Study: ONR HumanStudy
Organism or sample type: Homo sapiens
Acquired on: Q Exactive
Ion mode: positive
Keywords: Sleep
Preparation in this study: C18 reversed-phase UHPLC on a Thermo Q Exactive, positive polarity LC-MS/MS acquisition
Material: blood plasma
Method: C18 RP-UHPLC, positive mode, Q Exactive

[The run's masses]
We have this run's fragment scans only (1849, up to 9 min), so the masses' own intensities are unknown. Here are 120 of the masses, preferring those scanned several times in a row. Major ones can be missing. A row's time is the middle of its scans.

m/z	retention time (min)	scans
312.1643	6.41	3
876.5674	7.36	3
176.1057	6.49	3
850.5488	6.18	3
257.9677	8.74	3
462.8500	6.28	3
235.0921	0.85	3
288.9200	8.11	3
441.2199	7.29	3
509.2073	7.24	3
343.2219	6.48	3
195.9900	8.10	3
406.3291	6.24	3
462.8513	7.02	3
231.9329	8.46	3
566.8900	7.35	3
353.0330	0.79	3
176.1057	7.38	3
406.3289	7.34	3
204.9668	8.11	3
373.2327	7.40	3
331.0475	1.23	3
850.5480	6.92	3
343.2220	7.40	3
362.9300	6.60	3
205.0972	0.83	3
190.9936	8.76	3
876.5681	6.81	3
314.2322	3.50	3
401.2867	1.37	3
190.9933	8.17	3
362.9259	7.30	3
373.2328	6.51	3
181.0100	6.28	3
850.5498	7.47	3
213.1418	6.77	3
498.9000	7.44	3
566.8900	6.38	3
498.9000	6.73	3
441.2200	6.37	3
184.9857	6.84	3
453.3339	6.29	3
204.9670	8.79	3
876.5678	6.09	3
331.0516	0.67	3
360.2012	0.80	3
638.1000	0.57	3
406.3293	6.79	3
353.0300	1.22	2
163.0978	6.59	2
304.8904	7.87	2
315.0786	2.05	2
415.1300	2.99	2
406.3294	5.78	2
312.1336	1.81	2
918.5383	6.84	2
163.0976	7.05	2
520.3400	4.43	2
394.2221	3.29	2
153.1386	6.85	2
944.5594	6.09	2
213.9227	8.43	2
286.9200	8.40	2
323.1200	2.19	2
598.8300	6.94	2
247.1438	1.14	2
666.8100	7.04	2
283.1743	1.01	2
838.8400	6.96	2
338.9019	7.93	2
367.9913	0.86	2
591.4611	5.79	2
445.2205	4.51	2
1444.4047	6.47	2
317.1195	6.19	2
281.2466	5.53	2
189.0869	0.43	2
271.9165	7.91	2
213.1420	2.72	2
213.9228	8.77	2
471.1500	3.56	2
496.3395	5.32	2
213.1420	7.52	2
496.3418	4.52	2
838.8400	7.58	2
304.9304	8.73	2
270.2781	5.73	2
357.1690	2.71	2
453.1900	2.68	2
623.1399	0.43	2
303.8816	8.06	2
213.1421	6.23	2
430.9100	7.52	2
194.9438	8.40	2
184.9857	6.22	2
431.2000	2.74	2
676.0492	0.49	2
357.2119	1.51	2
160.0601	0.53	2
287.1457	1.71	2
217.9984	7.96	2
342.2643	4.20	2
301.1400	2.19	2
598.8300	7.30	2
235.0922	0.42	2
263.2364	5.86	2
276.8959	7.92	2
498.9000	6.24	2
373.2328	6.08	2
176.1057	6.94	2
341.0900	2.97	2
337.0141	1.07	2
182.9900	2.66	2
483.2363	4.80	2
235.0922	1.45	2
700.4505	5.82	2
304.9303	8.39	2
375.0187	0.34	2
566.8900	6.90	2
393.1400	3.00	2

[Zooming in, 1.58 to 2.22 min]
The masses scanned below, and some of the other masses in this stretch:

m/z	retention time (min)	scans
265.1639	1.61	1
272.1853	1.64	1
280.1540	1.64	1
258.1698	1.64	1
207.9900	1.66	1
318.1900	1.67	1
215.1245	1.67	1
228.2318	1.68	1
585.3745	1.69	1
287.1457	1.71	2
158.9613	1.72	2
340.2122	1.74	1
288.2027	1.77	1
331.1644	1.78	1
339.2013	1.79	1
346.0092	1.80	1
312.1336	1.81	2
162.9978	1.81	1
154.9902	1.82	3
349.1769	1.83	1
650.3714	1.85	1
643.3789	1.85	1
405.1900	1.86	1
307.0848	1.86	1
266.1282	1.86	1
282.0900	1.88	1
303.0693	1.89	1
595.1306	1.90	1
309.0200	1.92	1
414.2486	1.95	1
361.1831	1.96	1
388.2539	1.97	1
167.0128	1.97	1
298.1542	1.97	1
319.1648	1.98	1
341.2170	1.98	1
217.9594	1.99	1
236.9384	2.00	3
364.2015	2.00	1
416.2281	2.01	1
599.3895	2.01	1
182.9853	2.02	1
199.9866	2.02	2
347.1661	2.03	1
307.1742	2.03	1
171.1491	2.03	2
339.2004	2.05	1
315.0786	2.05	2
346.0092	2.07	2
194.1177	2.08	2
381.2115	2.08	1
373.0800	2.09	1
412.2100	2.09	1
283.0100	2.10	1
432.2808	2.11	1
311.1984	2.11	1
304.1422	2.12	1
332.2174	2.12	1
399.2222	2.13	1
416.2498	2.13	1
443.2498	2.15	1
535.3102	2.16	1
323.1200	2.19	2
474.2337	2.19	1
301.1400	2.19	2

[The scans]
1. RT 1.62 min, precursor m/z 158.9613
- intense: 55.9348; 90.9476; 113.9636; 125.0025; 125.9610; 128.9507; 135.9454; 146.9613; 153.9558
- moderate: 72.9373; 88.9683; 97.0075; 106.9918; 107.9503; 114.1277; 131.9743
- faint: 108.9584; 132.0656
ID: Reads as salt cluster ion. Estimated probability 0.80.

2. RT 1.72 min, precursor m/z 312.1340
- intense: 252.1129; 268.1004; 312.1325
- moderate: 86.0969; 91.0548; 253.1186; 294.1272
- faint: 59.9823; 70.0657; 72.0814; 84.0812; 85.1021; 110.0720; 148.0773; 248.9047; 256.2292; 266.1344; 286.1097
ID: Neutral losses: C2H4O2 to 252.1129. Likely formula C17H17N3O3 ([M+H]+, ion C17H18N3O3+). Estimated probability 0.89.
Chance of each structure for C17H17N3O3 [M+H]+: Cc1nc2c(-c3ccccc3)c(=O)[nH]n2c(C)c1CCC(=O)O: 0.13; not listed: 0.87

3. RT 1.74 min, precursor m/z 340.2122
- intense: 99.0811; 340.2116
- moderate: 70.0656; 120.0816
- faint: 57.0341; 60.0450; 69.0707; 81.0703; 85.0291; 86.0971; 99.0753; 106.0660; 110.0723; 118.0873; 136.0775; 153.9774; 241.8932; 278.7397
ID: By mass alone: 120.0816 C8H10N+, 99.0811 C6H11O+, 86.0971 C5H12N+, 81.0703 C6H9+, 70.0656 C4H8N+. Candidate ion formulas, none certain: C18H30NO5+ 0.68.

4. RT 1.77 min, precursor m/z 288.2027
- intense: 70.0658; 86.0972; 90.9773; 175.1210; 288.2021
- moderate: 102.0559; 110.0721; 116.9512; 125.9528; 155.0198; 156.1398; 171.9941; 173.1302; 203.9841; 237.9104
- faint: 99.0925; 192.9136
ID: By mass alone: 99.0925 C5H11N2+, 86.0972 C5H12N+, 70.0658 C4H8N+. Candidate ion formulas, none certain: C12H26N5O3+ 0.11.

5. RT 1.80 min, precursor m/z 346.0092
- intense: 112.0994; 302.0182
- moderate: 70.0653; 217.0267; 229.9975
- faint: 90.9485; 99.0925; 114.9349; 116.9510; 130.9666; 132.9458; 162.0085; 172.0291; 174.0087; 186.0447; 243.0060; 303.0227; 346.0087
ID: Neutral losses: CO2 to 302.0182. By mass alone: 99.0925 C5H11N2+, 70.0653 C4H8N+.

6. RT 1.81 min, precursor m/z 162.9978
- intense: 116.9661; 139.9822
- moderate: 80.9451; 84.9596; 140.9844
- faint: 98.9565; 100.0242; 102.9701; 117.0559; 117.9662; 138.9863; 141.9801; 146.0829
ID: Reads as inorganic or metal-containing ion. Estimated probability 0.80.

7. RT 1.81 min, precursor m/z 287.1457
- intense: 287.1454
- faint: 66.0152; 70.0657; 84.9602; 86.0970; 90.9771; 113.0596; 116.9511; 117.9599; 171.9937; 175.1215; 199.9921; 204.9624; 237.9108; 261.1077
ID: By mass alone: 86.0970 C5H12N+, 70.0657 C4H8N+.

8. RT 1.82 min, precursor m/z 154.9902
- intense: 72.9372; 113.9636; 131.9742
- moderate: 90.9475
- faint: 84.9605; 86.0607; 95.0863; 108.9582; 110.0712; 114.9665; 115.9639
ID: Reads as inorganic or metal-containing ion. Estimated probability 0.80.

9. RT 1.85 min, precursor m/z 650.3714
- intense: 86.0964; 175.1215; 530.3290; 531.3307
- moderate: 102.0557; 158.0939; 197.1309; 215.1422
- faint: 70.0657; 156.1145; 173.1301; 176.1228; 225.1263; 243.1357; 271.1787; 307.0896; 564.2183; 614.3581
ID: By mass alone: 102.0557 C4H8NO2+, 86.0964 C5H12N+, 70.0657 C4H8N+.

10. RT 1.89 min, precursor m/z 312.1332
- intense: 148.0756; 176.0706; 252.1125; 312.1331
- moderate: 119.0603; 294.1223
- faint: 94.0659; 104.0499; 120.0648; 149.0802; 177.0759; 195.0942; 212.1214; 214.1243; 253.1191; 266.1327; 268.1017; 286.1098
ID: Likely formula C17H17N3O3 ([M+H]+, ion C17H18N3O3+). Estimated probability 0.87.
Chance of each structure for C17H17N3O3 [M+H]+: O=C(O)CCC(=O)Nc1ccc(C2Nc3ccccc3N2)cc1: 0.25; COc1cc2c(cc1OC)C(c1ccc(N)cc1)=NNC(=O)C2: 0.09; not listed: 0.66

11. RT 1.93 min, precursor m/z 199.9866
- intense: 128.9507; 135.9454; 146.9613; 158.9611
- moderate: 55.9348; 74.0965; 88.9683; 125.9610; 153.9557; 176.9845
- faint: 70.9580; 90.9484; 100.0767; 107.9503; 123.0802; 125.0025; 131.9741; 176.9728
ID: Reads as inorganic or metal-containing ion. Estimated probability 0.80.

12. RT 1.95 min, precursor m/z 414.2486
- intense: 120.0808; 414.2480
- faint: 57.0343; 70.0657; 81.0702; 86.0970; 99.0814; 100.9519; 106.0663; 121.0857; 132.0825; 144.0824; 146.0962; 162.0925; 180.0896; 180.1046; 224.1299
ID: By mass alone: 146.0962 C10H12N+, 120.0808 C8H10N+, 106.0663 C7H8N+, 99.0814 C6H11O+, 86.0970 C5H12N+.

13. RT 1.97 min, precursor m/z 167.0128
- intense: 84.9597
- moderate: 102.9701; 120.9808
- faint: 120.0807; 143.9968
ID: Reads as inorganic or metal-containing ion. Estimated probability 0.80.

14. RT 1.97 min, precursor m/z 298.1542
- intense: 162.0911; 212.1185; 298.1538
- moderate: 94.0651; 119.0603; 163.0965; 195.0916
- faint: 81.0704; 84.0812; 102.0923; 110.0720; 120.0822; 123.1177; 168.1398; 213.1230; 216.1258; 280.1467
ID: Likely formula C17H19N3O2 ([M+H]+, ion C17H20N3O2+). Estimated probability 0.80.

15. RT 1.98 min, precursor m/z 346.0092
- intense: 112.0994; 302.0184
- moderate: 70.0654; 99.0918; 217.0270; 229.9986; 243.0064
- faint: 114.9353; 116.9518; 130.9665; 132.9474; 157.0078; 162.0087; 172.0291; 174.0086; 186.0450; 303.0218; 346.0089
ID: Neutral losses: CO2 to 302.0184. By mass alone: 99.0918 C5H11N2+, 70.0654 C4H8N+.

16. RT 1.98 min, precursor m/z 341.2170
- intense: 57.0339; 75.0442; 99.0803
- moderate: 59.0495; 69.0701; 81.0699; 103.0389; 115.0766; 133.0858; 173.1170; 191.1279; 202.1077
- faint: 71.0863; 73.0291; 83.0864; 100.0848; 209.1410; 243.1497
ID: By mass alone: 115.0766 C6H11O2+, 81.0699 C6H9+, 75.0442 C3H7O2+, 69.0701 C5H9+, 57.0339 C3H5O+. Candidate ion formulas, none certain: C15H33O8+ 0.70; C16H29N4O4+ 0.15. Top candidate: [M+H]+ of C15H32O8.

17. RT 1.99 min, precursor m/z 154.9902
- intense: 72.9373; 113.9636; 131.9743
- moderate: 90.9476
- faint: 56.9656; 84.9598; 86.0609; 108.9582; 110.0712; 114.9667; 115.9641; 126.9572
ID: Reads as inorganic or metal-containing ion. Estimated probability 0.80.

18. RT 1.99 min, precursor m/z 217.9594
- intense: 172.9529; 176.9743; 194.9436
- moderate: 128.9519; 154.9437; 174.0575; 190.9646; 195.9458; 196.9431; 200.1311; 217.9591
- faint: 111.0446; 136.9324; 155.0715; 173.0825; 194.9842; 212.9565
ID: Reads as inorganic or metal-containing ion. Estimated probability 0.80.

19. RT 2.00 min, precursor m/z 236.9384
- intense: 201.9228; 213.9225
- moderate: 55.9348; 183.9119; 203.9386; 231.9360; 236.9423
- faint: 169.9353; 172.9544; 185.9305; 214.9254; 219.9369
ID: Reads as inorganic or metal-containing ion. Estimated probability 0.80.

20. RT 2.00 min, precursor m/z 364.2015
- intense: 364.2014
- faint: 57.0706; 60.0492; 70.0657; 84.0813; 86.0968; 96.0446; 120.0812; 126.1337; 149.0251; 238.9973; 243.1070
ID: Ion formula probably C22H26N3O2+. Estimated probability 0.65.

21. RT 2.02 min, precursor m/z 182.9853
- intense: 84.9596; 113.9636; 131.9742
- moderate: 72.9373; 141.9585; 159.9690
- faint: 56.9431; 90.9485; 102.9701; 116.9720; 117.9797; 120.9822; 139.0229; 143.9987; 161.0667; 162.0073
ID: Reads as inorganic or metal-containing ion. Estimated probability 0.80.

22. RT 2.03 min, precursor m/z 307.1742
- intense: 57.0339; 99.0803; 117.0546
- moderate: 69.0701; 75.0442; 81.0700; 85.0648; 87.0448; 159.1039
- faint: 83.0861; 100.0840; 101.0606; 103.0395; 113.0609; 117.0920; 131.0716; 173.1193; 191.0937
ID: Ion formula probably C14H27O7+. This ion alone may not settle the call. Estimated probability 0.64.

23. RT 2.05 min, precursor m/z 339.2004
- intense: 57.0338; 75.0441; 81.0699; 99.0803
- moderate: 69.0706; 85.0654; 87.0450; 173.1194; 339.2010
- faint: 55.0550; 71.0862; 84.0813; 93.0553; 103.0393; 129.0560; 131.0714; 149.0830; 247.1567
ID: By mass alone: 87.0450 C4H7O2+, 81.0699 C6H9+, 75.0441 C3H7O2+, 69.0706 C5H9+, 57.0338 C3H5O+. Candidate ion formulas, none certain: C15H31O8+ 0.60. Top candidate: [M+H]+ of C15H30O8.

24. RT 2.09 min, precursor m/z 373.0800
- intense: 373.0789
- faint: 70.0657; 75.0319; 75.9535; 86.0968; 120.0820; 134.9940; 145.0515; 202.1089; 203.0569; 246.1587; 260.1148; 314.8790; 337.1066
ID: By mass alone: 120.0820 C8H10N+, 86.0968 C5H12N+, 70.0657 C4H8N+.

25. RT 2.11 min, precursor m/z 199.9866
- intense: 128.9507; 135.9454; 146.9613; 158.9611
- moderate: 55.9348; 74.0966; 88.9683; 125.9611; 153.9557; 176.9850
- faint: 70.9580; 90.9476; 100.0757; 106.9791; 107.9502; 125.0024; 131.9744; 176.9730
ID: Reads as inorganic or metal-containing ion. Estimated probability 0.80.

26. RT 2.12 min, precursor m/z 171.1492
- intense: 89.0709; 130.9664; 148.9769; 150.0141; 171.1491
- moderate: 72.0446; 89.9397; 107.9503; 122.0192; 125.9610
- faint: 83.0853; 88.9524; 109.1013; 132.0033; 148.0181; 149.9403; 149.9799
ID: Ion formula probably C9H19N2O+. A better scan would help confirm this. Some main peaks are unassigned, so the spectrum may be mixed.

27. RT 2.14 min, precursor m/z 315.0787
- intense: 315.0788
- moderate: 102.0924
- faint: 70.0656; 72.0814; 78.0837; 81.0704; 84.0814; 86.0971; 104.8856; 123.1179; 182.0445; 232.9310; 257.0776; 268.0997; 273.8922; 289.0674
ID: Tentatively EDTA, O=C(O)CN(CCN(CC(=O)O)CC(=O)O)CC(=O)O (C10H16N2O8, [M+Na]+). A better scan would help confirm this. Estimated probability 0.56.
Chance of each structure for C10H16N2O8 [M+Na]+: EDTA, O=C(O)CN(CCN(CC(=O)O)CC(=O)O)CC(=O)O: 0.56; O=CC(O)N(CCN(CC(=O)O)CC(=O)O)CC(=O)O: 0.03; not listed: 0.41

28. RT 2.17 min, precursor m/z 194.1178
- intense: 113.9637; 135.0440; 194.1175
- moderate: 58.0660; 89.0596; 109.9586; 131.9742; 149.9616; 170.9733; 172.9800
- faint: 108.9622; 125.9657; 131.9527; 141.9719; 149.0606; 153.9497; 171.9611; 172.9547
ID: Neutral losses: C3H9N to 135.0440. Ion formula probably C11H16NO2+.

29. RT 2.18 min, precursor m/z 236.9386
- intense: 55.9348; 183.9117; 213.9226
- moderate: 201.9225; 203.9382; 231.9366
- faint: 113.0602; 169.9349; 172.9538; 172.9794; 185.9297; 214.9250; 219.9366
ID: Reads as inorganic or metal-containing ion. Estimated probability 0.80.

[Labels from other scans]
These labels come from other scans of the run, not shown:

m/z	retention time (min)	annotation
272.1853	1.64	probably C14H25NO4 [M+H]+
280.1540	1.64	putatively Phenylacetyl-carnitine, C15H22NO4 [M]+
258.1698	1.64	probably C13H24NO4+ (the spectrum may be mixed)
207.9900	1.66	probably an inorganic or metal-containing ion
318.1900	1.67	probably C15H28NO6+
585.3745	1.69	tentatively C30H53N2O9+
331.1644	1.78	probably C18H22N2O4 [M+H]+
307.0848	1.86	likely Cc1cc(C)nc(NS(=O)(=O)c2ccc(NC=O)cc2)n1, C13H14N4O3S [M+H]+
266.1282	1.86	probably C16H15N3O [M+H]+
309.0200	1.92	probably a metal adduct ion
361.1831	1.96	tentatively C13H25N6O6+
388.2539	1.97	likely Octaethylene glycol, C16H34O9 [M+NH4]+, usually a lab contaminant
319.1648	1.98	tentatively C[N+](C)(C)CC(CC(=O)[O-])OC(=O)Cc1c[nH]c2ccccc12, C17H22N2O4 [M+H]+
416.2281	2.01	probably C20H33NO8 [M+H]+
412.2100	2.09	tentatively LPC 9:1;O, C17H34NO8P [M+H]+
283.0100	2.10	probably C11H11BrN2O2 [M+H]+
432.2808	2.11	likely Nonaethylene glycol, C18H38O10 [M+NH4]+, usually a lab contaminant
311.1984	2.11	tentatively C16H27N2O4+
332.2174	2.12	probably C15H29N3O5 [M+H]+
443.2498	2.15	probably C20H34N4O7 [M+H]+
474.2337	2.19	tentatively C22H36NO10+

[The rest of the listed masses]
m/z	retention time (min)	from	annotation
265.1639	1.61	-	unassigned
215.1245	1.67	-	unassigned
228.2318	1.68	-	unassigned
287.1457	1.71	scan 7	unassigned
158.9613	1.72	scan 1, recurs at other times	probably a salt cluster ion (perhaps background, or a peak's tail)
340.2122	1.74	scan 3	unassigned
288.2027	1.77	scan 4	unassigned
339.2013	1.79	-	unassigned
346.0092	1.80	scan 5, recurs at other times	unassigned (perhaps background, or a peak's tail)
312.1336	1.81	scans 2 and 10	probably C17H17N3O3 [M+H]+
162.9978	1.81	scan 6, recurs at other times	probably an inorganic or metal-containing ion (perhaps background, or a peak's tail)
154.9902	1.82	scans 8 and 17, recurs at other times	probably an inorganic or metal-containing ion (perhaps background, or a peak's tail)
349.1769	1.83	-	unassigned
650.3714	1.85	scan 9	unassigned
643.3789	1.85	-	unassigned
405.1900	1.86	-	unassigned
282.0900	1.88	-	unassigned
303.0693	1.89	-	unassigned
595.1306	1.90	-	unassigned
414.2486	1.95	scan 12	unassigned
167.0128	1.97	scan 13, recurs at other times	probably an inorganic or metal-containing ion (perhaps background, or a peak's tail)
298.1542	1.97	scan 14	probably C17H19N3O2 [M+H]+
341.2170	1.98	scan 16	unassigned
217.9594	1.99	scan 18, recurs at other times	probably an inorganic or metal-containing ion (perhaps background, or a peak's tail)
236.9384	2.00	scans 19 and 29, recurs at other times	probably an inorganic or metal-containing ion (perhaps background, or a peak's tail)
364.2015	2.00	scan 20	tentatively C22H26N3O2+
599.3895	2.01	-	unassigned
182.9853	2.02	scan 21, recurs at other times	probably an inorganic or metal-containing ion (perhaps background, or a peak's tail)
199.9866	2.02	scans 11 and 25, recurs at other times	probably an inorganic or metal-containing ion (perhaps background, or a peak's tail)
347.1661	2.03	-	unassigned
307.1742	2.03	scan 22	tentatively C14H27O7+
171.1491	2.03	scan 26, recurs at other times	tentatively C9H19N2O+ (the spectrum may be mixed) (perhaps background, or a peak's tail)
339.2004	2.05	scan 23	unassigned
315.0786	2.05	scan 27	tentatively EDTA, C10H16N2O8 [M+Na]+, usually a lab contaminant
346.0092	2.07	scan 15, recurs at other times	unassigned (perhaps background, or a peak's tail)
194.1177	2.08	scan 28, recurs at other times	tentatively C11H16NO2+ (perhaps background, or a peak's tail)
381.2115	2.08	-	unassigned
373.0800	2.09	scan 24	unassigned
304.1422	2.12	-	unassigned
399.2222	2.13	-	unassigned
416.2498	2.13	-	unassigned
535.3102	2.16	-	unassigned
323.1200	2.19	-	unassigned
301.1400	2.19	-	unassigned